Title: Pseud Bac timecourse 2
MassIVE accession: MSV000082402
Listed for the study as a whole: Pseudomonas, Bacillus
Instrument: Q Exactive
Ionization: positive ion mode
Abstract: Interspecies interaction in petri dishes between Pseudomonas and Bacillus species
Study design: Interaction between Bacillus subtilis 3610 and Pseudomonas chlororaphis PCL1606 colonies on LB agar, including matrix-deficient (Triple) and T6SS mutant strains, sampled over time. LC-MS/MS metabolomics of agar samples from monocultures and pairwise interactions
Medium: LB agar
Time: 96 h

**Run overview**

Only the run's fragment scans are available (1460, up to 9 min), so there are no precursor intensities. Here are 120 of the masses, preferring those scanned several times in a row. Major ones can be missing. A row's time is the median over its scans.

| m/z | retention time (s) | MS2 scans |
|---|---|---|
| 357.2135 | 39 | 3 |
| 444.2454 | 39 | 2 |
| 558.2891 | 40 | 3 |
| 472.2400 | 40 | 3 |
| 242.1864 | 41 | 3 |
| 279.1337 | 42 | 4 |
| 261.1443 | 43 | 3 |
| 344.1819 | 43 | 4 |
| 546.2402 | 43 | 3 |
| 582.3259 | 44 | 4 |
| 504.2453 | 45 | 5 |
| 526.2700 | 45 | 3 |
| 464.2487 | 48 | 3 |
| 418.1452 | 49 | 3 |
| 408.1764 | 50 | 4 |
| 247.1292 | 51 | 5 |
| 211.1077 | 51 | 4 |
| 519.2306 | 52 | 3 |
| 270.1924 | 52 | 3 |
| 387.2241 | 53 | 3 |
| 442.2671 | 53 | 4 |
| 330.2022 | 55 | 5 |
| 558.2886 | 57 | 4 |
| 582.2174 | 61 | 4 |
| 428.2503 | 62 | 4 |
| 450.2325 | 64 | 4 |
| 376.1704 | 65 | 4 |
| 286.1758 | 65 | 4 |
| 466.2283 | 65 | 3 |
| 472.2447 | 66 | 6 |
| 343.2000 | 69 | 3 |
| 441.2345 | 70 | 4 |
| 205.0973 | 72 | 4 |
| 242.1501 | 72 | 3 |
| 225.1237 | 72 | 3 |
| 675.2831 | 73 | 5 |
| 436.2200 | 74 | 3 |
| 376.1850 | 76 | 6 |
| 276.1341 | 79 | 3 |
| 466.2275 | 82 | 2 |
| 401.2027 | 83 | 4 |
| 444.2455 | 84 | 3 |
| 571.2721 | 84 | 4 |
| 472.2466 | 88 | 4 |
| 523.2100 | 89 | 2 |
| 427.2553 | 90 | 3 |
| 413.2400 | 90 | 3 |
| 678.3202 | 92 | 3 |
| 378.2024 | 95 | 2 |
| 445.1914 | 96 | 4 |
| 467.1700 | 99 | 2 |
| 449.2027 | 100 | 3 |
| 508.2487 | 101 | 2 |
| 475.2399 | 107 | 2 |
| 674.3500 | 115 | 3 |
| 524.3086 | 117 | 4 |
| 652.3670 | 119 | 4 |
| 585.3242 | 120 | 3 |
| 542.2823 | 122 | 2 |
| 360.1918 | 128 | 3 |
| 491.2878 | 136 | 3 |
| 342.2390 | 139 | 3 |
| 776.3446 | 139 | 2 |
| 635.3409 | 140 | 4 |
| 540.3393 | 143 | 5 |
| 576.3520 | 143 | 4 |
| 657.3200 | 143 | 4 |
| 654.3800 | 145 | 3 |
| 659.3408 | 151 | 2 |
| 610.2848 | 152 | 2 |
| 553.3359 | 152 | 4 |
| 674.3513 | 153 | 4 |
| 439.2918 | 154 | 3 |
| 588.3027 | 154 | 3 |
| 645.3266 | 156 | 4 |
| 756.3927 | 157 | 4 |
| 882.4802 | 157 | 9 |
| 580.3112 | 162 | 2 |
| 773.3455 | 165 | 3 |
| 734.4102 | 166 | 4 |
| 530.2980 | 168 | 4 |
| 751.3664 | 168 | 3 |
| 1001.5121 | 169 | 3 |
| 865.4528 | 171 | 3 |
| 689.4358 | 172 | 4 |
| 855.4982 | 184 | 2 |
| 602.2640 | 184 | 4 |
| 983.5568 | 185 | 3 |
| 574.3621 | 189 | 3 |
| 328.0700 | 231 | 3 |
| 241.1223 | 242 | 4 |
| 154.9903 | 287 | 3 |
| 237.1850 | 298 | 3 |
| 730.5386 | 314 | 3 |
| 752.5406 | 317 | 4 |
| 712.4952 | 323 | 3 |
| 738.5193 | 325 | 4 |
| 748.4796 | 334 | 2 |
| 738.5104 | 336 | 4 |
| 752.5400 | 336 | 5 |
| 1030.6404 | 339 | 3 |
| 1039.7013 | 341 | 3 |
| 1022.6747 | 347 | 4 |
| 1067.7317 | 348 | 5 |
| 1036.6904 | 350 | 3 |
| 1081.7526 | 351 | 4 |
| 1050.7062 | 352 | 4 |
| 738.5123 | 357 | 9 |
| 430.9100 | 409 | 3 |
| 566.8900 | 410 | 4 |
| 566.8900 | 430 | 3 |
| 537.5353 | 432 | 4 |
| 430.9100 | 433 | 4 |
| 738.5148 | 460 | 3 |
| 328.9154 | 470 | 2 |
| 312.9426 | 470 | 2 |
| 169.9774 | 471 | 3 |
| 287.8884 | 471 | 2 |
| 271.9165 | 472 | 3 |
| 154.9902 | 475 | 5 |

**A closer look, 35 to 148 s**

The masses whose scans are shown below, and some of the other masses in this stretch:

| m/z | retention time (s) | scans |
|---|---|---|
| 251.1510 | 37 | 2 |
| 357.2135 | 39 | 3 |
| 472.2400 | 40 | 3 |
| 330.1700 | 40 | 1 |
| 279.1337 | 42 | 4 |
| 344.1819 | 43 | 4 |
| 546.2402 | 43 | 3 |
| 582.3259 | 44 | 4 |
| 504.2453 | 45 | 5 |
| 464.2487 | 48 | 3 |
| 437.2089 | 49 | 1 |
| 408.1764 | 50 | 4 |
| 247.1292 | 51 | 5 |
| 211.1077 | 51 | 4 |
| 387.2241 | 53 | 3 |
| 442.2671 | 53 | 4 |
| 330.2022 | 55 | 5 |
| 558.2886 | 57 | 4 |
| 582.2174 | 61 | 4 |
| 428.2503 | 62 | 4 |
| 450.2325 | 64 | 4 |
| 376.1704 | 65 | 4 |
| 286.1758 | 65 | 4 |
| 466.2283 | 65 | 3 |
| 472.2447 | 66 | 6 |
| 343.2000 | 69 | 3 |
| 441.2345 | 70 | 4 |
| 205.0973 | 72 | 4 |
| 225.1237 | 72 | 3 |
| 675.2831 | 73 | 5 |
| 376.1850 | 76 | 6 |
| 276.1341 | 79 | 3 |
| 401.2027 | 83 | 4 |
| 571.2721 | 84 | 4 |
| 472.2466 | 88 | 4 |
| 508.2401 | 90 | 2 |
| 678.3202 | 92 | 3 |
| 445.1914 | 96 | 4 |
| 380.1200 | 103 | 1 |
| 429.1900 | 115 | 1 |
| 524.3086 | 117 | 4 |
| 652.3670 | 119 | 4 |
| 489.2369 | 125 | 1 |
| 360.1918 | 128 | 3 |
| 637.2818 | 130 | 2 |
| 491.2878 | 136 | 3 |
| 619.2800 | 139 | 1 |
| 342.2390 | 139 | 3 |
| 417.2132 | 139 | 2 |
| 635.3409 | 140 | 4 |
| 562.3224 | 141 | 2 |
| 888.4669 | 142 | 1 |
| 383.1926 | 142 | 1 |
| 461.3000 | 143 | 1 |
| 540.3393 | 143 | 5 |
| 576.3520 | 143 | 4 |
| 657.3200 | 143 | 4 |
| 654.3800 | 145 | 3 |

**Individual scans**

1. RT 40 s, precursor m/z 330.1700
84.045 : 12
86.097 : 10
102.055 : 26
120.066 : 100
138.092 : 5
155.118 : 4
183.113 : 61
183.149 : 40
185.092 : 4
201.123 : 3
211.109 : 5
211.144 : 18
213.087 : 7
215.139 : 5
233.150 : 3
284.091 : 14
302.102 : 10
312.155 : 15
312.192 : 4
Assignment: Fragments with one fitting formula: 120.066 C4H10NO3+, 102.055 C4H8NO2+, 86.097 C5H12N+, 84.045 C4H6NO+.

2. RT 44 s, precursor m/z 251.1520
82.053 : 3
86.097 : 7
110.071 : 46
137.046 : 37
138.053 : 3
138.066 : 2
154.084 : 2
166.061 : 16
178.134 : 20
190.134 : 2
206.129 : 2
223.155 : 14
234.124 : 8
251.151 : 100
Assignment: Fragments with one fitting formula: 138.066 C6H8N3O+, 137.046 C5H5N4O+, 110.071 C5H8N3+, 86.097 C5H12N+.

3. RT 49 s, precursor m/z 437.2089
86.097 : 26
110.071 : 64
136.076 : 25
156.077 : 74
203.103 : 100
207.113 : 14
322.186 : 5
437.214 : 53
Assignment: Fragments with one fitting formula: 156.077 C6H10N3O2+, 136.076 C8H10NO+, 110.071 C5H8N3+, 86.097 C5H12N+.

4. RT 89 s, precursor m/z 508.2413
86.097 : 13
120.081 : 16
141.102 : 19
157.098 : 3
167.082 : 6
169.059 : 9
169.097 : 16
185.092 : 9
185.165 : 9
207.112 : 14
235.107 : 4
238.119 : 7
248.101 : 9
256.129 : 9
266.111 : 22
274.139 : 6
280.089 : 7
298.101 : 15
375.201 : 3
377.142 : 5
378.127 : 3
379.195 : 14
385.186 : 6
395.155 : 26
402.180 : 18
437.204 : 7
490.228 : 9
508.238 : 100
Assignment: Likely formula C23H33N5O8 ([M+H]+, ion C23H34N5O8+). A better scan would help confirm this.
Structure candidates for C23H33N5O8 [M+H]+, most likely first: 16% CC(N)C(=O)N1CCCC1C(=O)NC(CO)C(=O)NC(Cc1ccccc1)C(=O)NC(CO)C(=O)O (in silico); 84% something else
Peak assignments: 508.238 C23H34N5O8+ precursor; 490.228 C23H32N5O7+ loss of H2O; 437.204 C20H29N4O7+ loss of C3H5NO; 402.180 C21H26N2O6+•; 395.155 C17H23N4O7+ loss of C6H11NO; 375.201 C18H31O8+ loss of C5H3N5; 280.089 C7H14N5O7+; 274.139 C11H20N3O5+; 256.129 C11H18N3O4+; 238.119 C11H16N3O3+; 207.112 C11H15N2O2+; 185.165 C10H21N2O+; 185.092 C8H13N2O3+; 169.097 C8H13N2O2+; 167.082 C8H11N2O2+; 157.098 C7H13N2O2+; 141.102 C7H13N2O+; 120.081 C8H10N+; 86.097 C5H12N+

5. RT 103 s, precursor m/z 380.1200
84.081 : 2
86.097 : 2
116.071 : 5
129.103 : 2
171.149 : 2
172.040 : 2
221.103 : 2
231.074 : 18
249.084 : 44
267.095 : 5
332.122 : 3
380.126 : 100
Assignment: Fragments with one fitting formula: 116.071 C5H10NO2+, 86.097 C5H12N+.

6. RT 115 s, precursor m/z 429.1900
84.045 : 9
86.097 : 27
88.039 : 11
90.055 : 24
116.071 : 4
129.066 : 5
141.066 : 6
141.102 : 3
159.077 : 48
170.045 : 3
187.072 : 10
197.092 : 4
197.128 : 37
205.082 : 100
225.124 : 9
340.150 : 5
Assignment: Fragments with one fitting formula: 159.077 C6H11N2O3+, 141.066 C6H9N2O2+, 90.055 C3H8NO2+, 88.039 C3H6NO2+, 86.097 C5H12N+, 84.045 C4H6NO+. Candidate ion formulas, none certain: C16H33N2O9S+, score 0.09.

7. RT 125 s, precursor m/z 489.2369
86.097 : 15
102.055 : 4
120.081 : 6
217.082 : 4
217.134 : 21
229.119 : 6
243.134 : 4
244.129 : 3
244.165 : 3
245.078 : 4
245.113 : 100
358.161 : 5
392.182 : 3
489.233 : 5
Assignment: Ion formula probably C21H37N4O7S+. A better scan would help confirm this.
Peak assignments: 489.233 C21H37N4O7S+ precursor; 358.161 C15H24N3O7+ loss of C6H13NS; 245.113 C10H17N2O5+; 245.078 C9H13N2O6+; 229.119 C10H17N2O4+; 217.134 C13H17N2O+; 120.081 C8H10N+; 86.097 C5H12N+

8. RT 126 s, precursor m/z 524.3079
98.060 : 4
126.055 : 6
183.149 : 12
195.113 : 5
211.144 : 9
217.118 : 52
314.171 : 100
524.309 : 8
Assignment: Likely formula C25H41N5O7 ([M+H]+, ion C25H42N5O7+).
Structure candidates for C25H41N5O7 [M+H]+, most likely first: 16% CCC(C)C(NC(=O)C1CCCN1)C(=O)N1CCCC1C(=O)N1CCCC1C(=O)NC(C(=O)O)C(C)O (in silico); 8% CC(C)CC(NC(=O)C1CCCN1)C(=O)N1CCCC1C(=O)N1CCCC1C(=O)NC(C(=O)O)C(C)O (in silico); 76% something else
Peak assignments: 524.309 C25H42N5O7+ precursor; 314.171 C14H24N3O5+; 217.118 C9H17N2O4+; 211.144 C11H19N2O2+; 195.113 C10H15N2O2+; 183.149 C10H19N2O+; 126.055 C6H8NO2+

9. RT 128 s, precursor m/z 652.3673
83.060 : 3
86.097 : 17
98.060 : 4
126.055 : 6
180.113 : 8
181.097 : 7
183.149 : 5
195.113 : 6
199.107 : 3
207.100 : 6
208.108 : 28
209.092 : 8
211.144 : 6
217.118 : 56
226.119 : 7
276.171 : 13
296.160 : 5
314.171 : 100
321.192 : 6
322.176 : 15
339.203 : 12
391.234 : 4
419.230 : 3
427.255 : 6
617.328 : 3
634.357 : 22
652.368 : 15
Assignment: Likely formula C30H49N7O9 ([M+H]+, ion C30H50N7O9+). Likely class: Polypeptides.
Structure candidates for C30H49N7O9 [M+H]+, most likely first: 16% CC(C)CC(NC(=O)C1CCCN1C(=O)C(N)CCC(N)=O)C(=O)N1CCCC1C(=O)N1CCCC1C(=O)NC(C(=O)O)C(C)O (in silico); 84% something else
Peak assignments: 652.368 C30H50N7O9+ precursor; 634.357 C30H48N7O8+ loss of H2O; 427.255 C20H35N4O6+; 322.176 C16H24N3O4+; 314.171 C14H24N3O5+; 296.160 C14H22N3O4+; 276.171 C15H22N3O2+; 226.119 C10H16N3O3+; 217.118 C9H17N2O4+; 211.144 C11H19N2O2+; 209.092 C10H13N2O3+; 208.108 C10H14N3O2+; 195.113 C10H15N2O2+; 183.149 C10H19N2O+; 181.097 C9H13N2O2+; 180.113 C9H14N3O+; 126.055 C6H8NO2+; 98.060 C5H8NO+; 86.097 C5H12N+

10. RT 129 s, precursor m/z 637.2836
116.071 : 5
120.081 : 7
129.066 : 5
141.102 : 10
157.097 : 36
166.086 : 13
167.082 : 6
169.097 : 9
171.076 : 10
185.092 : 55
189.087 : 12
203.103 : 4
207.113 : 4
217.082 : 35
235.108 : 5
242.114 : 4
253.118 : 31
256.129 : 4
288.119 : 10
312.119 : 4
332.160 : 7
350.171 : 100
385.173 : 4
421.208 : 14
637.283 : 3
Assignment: Likely formula C28H40N6O11 ([M+H]+, ion C28H41N6O11+).
Structure candidates for C28H40N6O11 [M+H]+, most likely first: 10% CC(NC(=O)C(CC(=O)O)NC(=O)C(N)C(C)O)C(=O)N1CCCC1C(=O)NC(CO)C(=O)NC(Cc1ccccc1)C(=O)O (in silico); 90% something else
Peak assignments: 637.283 C28H41N6O11+ precursor; 350.171 C17H24N3O5+; 332.160 C17H22N3O4+; 288.119 C11H18N3O6+; 256.129 C11H18N3O4+; 253.118 C12H17N2O4+; 235.108 C12H15N2O3+; 217.082 C8H13N2O5+; 207.113 C11H15N2O2+; 189.087 C7H13N2O4+; 185.092 C8H13N2O3+; 171.076 C7H11N2O3+; 169.097 C8H13N2O2+; 167.082 C8H11N2O2+; 166.086 C9H12NO2+; 157.097 C7H13N2O2+; 141.102 C7H13N2O+; 129.066 C5H9N2O2+; 120.081 C8H10N+; 116.071 C5H10NO2+

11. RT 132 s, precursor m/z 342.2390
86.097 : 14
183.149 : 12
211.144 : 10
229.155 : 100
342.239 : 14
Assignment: [M+H]+ of diprotin A (C17H31N3O4); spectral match. C(C)C(C)C(N)C(=O)N1CCCC1C(=O)NC(C(=O)O)C(C)CC A positional isomer or stereoisomer could give the same spectrum.
Peak assignments: 342.239 C17H32N3O4+ precursor; 229.155 C11H21N2O3+ loss of C6H11NO; 211.144 C11H19N2O2+ loss of C6H13NO2; 183.149 C10H19N2O+ loss of C7H13NO3; 86.097 C5H12N+

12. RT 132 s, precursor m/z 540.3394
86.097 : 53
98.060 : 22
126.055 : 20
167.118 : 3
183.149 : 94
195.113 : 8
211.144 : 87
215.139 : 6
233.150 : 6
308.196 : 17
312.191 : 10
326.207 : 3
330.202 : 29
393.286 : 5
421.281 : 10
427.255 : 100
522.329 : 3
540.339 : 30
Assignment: Likely formula C26H45N5O7 ([M+H]+, ion C26H46N5O7+). Likely class: Polypeptides.
Structure candidates for C26H45N5O7 [M+H]+, most likely first: 46% CCC(C)C(N)C(=O)N1CCCC1C(=O)N1CCCC1C(=O)NC(CC(C)C)C(=O)NC(C(=O)O)C(C)O; 4% CCC(C)C(N)C(=O)N1CCCC1C(=O)N1CCCC1C(=O)NC(C(=O)NC(C(=O)O)C(C)O)C(C)CC (in silico); 3% CC(C)CC(N)C(=O)N1CCCC1C(=O)N1CCCC1C(=O)NC(CC(C)C)C(=O)NC(C(=O)O)C(C)O (in silico); 47% something else
Peak assignments: 540.339 C26H46N5O7+ precursor; 427.255 C20H35N4O6+ loss of C6H11NO; 421.281 C22H37N4O4+ loss of C4H9NO3; 330.202 C15H28N3O5+; 312.191 C15H26N3O4+; 308.196 C16H26N3O3+; 233.150 C10H21N2O4+; 215.139 C10H19N2O3+; 211.144 C11H19N2O2+; 195.113 C10H15N2O2+; 183.149 C10H19N2O+; 126.055 C6H8NO2+; 98.060 C5H8NO+; 86.097 C5H12N+

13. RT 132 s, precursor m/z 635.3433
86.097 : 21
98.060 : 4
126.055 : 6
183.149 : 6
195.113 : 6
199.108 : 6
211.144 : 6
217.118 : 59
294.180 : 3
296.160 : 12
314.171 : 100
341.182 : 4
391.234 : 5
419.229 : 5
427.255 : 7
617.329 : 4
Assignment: Likely formula C30H46N6O9 ([M+H]+, ion C30H47N6O9+).
Structure candidates for C30H46N6O9 [M+H]+, most likely first: 13% CC(C)CC(NC(=O)C1CCCN1C(=O)C1CCC(=O)N1)C(=O)N1CCCC1C(=O)N1CCCC1C(=O)NC(C(=O)O)C(C)O (in silico); 3% CCC(C)C(NC(=O)C1CCCN1C(=O)C1CCC(=O)N1)C(=O)N1CCCC1C(=O)N1CCCC1C(=O)NC(C(=O)O)C(C)O (in silico); 84% something else
Peak assignments: 617.329 C30H45N6O8+ loss of H2O; 427.255 C20H35N4O6+; 314.171 C14H24N3O5+; 296.160 C14H22N3O4+; 217.118 C9H17N2O4+; 211.144 C11H19N2O2+; 199.108 C9H15N2O3+; 195.113 C10H15N2O2+; 183.149 C10H19N2O+; 126.055 C6H8NO2+; 98.060 C5H8NO+; 86.097 C5H12N+

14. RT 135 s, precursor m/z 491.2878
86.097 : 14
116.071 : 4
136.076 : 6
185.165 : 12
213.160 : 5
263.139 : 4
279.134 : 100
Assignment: Likely formula C25H38N4O6 ([M+H]+, ion C25H39N4O6+).
Structure candidates for C25H38N4O6 [M+H]+, most likely first: 5% CCC(C)C(NC(=O)C(N)C(C)C)C(=O)N1CCCC1C(=O)NC(Cc1ccc(O)cc1)C(=O)O (in silico); 3% CC(C)CC(N)C(=O)NC(C(=O)N1CCCC1C(=O)NC(Cc1ccc(O)cc1)C(=O)O)C(C)C (in silico); 3% CCC(C)C(N)C(=O)NC(C(=O)N1CCCC1C(=O)NC(Cc1ccc(O)cc1)C(=O)O)C(C)C (in silico); 3% CC(C)CC(NC(=O)C(N)C(C)C)C(=O)N1CCCC1C(=O)NC(Cc1ccc(O)cc1)C(=O)O (in silico); 86% something else
Peak assignments: 279.134 C14H19N2O4+; 263.139 C14H19N2O3+; 213.160 C11H21N2O2+; 185.165 C10H21N2O+; 136.076 C8H10NO+; 86.097 C5H12N+

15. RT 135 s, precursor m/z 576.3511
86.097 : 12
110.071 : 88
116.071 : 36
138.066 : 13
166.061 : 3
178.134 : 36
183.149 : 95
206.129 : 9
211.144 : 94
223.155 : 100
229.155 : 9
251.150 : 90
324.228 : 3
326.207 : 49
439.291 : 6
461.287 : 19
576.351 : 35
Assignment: Likely formula C28H45N7O6 ([M+H]+, ion C28H46N7O6+). Likely class: Polypeptides.
Peak assignments: 576.351 C28H46N7O6+ precursor; 461.287 C23H37N6O4+ loss of C5H9NO2; 439.291 C22H39N4O5+ loss of C6H7N3O; 326.207 C16H28N3O4+; 251.150 C12H19N4O2+; 229.155 C11H21N2O3+; 223.155 C11H19N4O+; 211.144 C11H19N2O2+; 206.129 C11H16N3O+; 183.149 C10H19N2O+; 178.134 C10H16N3+; 138.066 C6H8N3O+; 116.071 C5H10NO2+; 110.071 C5H8N3+; 86.097 C5H12N+

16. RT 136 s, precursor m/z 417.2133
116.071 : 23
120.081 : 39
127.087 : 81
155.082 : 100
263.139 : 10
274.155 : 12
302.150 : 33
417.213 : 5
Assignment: Likely formula C21H28N4O5 ([M+H]+, ion C21H29N4O5+).
Structure candidates for C21H28N4O5 [M+H]+, most likely first: 21% NCC(=O)N1CCCC1C(=O)NC(Cc1ccccc1)C(=O)N1CCCC1C(=O)O (in silico); 79% something else
Peak assignments: 417.213 C21H29N4O5+ precursor; 302.150 C16H20N3O3+ loss of C5H9NO2; 274.155 C15H20N3O2+ loss of C6H9NO3; 263.139 C14H19N2O3+ loss of C7H10N2O2; 155.082 C7H11N2O2+; 127.087 C6H11N2O+; 120.081 C8H10N+; 116.071 C5H10NO2+

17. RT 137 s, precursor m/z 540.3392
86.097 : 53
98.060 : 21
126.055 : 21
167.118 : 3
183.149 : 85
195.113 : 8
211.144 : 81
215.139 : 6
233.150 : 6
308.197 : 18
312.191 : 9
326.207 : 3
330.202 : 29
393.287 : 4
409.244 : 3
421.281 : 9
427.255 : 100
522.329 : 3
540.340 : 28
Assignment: Likely formula C26H45N5O7 ([M+H]+, ion C26H46N5O7+). Likely class: Polypeptides.
Structure candidates for C26H45N5O7 [M+H]+, most likely first: 46% CCC(C)C(N)C(=O)N1CCCC1C(=O)N1CCCC1C(=O)NC(CC(C)C)C(=O)NC(C(=O)O)C(C)O; 4% CCC(C)C(N)C(=O)N1CCCC1C(=O)N1CCCC1C(=O)NC(C(=O)NC(C(=O)O)C(C)O)C(C)CC (in silico); 3% CC(C)CC(N)C(=O)N1CCCC1C(=O)N1CCCC1C(=O)NC(CC(C)C)C(=O)NC(C(=O)O)C(C)O (in silico); 47% something else
Peak assignments: 540.340 C26H46N5O7+ precursor; 427.255 C20H35N4O6+ loss of C6H11NO; 421.281 C22H37N4O4+ loss of C4H9NO3; 330.202 C15H28N3O5+; 312.191 C15H26N3O4+; 308.197 C16H26N3O3+; 233.150 C10H21N2O4+; 215.139 C10H19N2O3+; 211.144 C11H19N2O2+; 195.113 C10H15N2O2+; 183.149 C10H19N2O+; 126.055 C6H8NO2+; 98.060 C5H8NO+; 86.097 C5H12N+

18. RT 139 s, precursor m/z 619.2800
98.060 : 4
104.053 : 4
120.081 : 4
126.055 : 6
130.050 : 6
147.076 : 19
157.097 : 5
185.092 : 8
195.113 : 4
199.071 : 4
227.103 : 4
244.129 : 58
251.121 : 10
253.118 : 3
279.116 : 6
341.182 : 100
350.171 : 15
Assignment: Fragments with one fitting formula: 157.097 C7H13N2O2+, 147.076 C5H11N2O3+, 130.050 C5H8NO3+, 126.055 C6H8NO2+. Candidate ion formulas, none certain: C30H43N4O8S+, score 0.09.

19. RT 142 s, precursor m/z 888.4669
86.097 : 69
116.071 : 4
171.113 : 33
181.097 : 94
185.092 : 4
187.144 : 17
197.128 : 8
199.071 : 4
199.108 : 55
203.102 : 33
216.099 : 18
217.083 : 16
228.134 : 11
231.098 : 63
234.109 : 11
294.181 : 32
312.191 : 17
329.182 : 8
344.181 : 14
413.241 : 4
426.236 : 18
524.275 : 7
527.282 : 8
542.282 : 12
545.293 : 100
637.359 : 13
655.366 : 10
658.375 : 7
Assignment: Likely formula C38H65N9O15 ([M+H]+, ion C38H66N9O15+). Likely class: Polypeptides.
Peak assignments: 344.181 C15H26N3O6+; 294.181 C15H24N3O3+; 231.098 C9H15N2O5+; 228.134 C10H18N3O3+; 217.083 C9H9N6O+; 203.102 C8H15N2O4+; 199.108 C9H15N2O3+; 199.071 C8H11N2O4+; 197.128 C10H17N2O2+; 187.144 C9H19N2O2+; 185.092 C8H13N2O3+; 181.097 C9H13N2O2+; 171.113 C8H15N2O2+; 116.071 C5H10NO2+; 86.097 C5H12N+

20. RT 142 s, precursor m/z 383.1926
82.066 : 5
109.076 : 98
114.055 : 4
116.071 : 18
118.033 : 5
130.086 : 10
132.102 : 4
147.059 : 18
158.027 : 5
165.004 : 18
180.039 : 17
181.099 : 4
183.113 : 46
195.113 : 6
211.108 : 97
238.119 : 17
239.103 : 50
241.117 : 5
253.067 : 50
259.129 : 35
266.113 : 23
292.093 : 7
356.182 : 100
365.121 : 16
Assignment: Likely formula C17H26N4O6 ([M+H]+, ion C17H27N4O6+).
Peak assignments: 356.182 C16H26N3O6+ loss of HCN; 266.113 C12H16N3O4+ loss of C5H11NO2; 259.129 C11H19N2O5+ loss of C6H8N2O; 239.103 C11H15N2O4+ loss of C6H12N2O2; 238.119 C11H16N3O3+ loss of C6H11NO3; 211.108 C10H15N2O3+ loss of C7H12N2O3; 195.113 C10H15N2O2+ loss of C7H12N2O4; 183.113 C9H15N2O2+; 130.086 C6H12NO2+; 116.071 C5H10NO2+; 114.055 C5H8NO2+; 109.076 C6H9N2+; 82.066 C5H8N+

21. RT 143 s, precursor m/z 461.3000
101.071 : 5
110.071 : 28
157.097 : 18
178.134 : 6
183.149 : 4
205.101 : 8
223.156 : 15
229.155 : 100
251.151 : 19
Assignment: Fragments with one fitting formula: 157.097 C7H13N2O2+, 110.071 C5H8N3+, 101.071 C4H9N2O+.

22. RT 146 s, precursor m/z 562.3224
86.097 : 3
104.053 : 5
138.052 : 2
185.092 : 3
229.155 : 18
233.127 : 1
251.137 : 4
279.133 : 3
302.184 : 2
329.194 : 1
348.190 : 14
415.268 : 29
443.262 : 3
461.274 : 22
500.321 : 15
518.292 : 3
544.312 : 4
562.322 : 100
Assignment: This mass peaks at the same time as that of scan 12, and together they fit one molecule, C26H45N5O7, as [M+H]+ there and [M+Na]+ here. Tentatively CCC(C)C(N)C(=O)N1CCCC1C(=O)N1CCCC1C(=O)NC(CC(C)C)C(=O)NC(C(=O)O)C(C)O or a related isomer (C26H45N5O7, [M+Na]+).
Structure candidates for C26H45N5O7 [M+Na]+, most likely first: 26% CCC(C)C(N)C(=O)N1CCCC1C(=O)N1CCCC1C(=O)NC(CC(C)C)C(=O)NC(C(=O)O)C(C)O; 5% CCC(C)C(N)C(=O)N1CCCC1C(=O)N1CCCC1C(=O)NC(C(=O)NC(C(=O)O)C(C)O)C(C)CC (in silico); 3% CC(C)CC(N)C(=O)N1CCCC1C(=O)N1CCCC1C(=O)NC(CC(C)C)C(=O)NC(C(=O)O)C(C)O (in silico); 3% CCC(C)C(NC(=O)C1CCCN1C(=O)C1CCCN1C(=O)C(N)CC(C)C)C(=O)NC(C(=O)O)C(C)O (in silico); 63% something else
Peak assignments: 562.322 C26H45N5NaO7+ precursor; 544.312 C26H43N5NaO6+ loss of H2O; 500.321 C25H43N5NaO4+ loss of CH2O3; 461.274 C22H38N4NaO5+ loss of C4H7NO2; 443.262 C22H36N4NaO4+ loss of C4H9NO3; 348.190 C16H27N3NaO4+; 302.184 C15H25N3NaO2+; 251.137 C11H20N2NaO3+; 229.155 C11H21N2O3+; 185.092 C8H13N2O3+; 138.052 C5H9NNaO2+; 86.097 C5H12N+

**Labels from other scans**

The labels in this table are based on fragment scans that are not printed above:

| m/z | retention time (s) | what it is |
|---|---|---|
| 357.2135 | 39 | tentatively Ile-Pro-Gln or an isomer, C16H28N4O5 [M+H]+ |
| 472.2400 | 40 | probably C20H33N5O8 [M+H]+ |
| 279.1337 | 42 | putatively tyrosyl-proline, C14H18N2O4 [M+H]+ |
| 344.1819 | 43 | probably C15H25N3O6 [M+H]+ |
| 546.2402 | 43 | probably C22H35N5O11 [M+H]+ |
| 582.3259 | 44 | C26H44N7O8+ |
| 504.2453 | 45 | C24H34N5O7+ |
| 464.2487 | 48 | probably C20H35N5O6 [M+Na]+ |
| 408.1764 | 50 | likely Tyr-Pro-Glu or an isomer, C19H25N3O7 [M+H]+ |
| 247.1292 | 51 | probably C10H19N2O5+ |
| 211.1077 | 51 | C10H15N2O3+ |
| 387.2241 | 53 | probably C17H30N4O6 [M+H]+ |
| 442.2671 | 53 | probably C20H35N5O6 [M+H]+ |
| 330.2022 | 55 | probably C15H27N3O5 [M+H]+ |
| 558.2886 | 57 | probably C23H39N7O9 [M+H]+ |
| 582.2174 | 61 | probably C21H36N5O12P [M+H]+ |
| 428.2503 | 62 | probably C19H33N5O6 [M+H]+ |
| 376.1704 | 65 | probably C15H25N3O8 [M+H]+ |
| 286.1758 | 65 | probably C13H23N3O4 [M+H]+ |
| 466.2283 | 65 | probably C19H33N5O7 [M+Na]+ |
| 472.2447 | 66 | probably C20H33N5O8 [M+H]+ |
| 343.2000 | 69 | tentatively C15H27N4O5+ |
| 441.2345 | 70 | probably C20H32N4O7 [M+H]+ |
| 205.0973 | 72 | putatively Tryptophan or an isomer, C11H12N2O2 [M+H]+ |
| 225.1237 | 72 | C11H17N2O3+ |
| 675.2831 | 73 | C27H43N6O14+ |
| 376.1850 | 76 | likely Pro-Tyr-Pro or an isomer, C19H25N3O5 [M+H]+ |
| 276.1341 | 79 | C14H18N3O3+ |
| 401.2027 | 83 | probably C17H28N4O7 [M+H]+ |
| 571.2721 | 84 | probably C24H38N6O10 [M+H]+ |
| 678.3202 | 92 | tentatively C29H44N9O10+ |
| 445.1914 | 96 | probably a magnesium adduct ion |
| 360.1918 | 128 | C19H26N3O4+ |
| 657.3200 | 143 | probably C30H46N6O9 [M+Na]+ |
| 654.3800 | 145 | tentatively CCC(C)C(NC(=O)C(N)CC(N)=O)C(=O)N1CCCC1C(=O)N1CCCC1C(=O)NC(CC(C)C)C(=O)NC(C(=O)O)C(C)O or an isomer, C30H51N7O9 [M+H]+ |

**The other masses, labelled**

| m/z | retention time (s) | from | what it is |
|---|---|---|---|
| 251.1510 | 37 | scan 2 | unassigned |
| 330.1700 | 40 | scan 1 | unassigned |
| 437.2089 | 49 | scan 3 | unassigned |
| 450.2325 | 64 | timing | probably [M+Na]+ of the molecule that gives 428.2503 (C19H33N5O6) |
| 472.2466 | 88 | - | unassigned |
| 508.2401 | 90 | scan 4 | probably C23H33N5O8 [M+H]+ |
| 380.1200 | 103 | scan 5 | unassigned |
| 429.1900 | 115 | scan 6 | unassigned |
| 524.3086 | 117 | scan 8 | probably C25H41N5O7 [M+H]+ |
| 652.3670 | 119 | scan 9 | probably C30H49N7O9 [M+H]+ |
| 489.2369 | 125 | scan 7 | tentatively C21H37N4O7S+ |
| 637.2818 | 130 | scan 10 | probably C28H40N6O11 [M+H]+ |
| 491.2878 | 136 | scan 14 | probably C25H38N4O6 [M+H]+ |
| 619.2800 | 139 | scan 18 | unassigned |
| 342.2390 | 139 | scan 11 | putatively diprotin A or an isomer, C17H31N3O4 [M+H]+ |
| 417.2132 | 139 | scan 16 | probably C21H28N4O5 [M+H]+ |
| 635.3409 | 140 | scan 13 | probably C30H46N6O9 [M+H]+ |
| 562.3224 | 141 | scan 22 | tentatively CCC(C)C(N)C(=O)N1CCCC1C(=O)N1CCCC1C(=O)NC(CC(C)C)C(=O)NC(C(=O)O)C(C)O or an isomer, C26H45N5O7 [M+Na]+ |
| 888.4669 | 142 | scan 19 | probably C38H65N9O15 [M+H]+ |
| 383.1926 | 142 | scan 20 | probably C17H26N4O6 [M+H]+ |
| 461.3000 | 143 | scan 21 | unassigned |
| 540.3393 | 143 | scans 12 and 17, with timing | probably [M+H]+ of the molecule that gives 562.3224 (C26H45N5O7) |
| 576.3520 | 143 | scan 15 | probably C28H45N7O6 [M+H]+ |

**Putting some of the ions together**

- At 62 s, 2 masses probably come from one molecule, C19H33N5O6: 428.2503 [M+H]+ and 450.2325 [M+Na]+.
- At 141 s, 2 masses probably come from one molecule, tentatively CCC(C)C(N)C(=O)N1CCCC1C(=O)N1CCCC1C(=O)NC(CC(C)C)C(=O)NC(C(=O)O)C(C)O or an isomer (C26H45N5O7): 562.3224 [M+Na]+ and 540.3393 [M+H]+.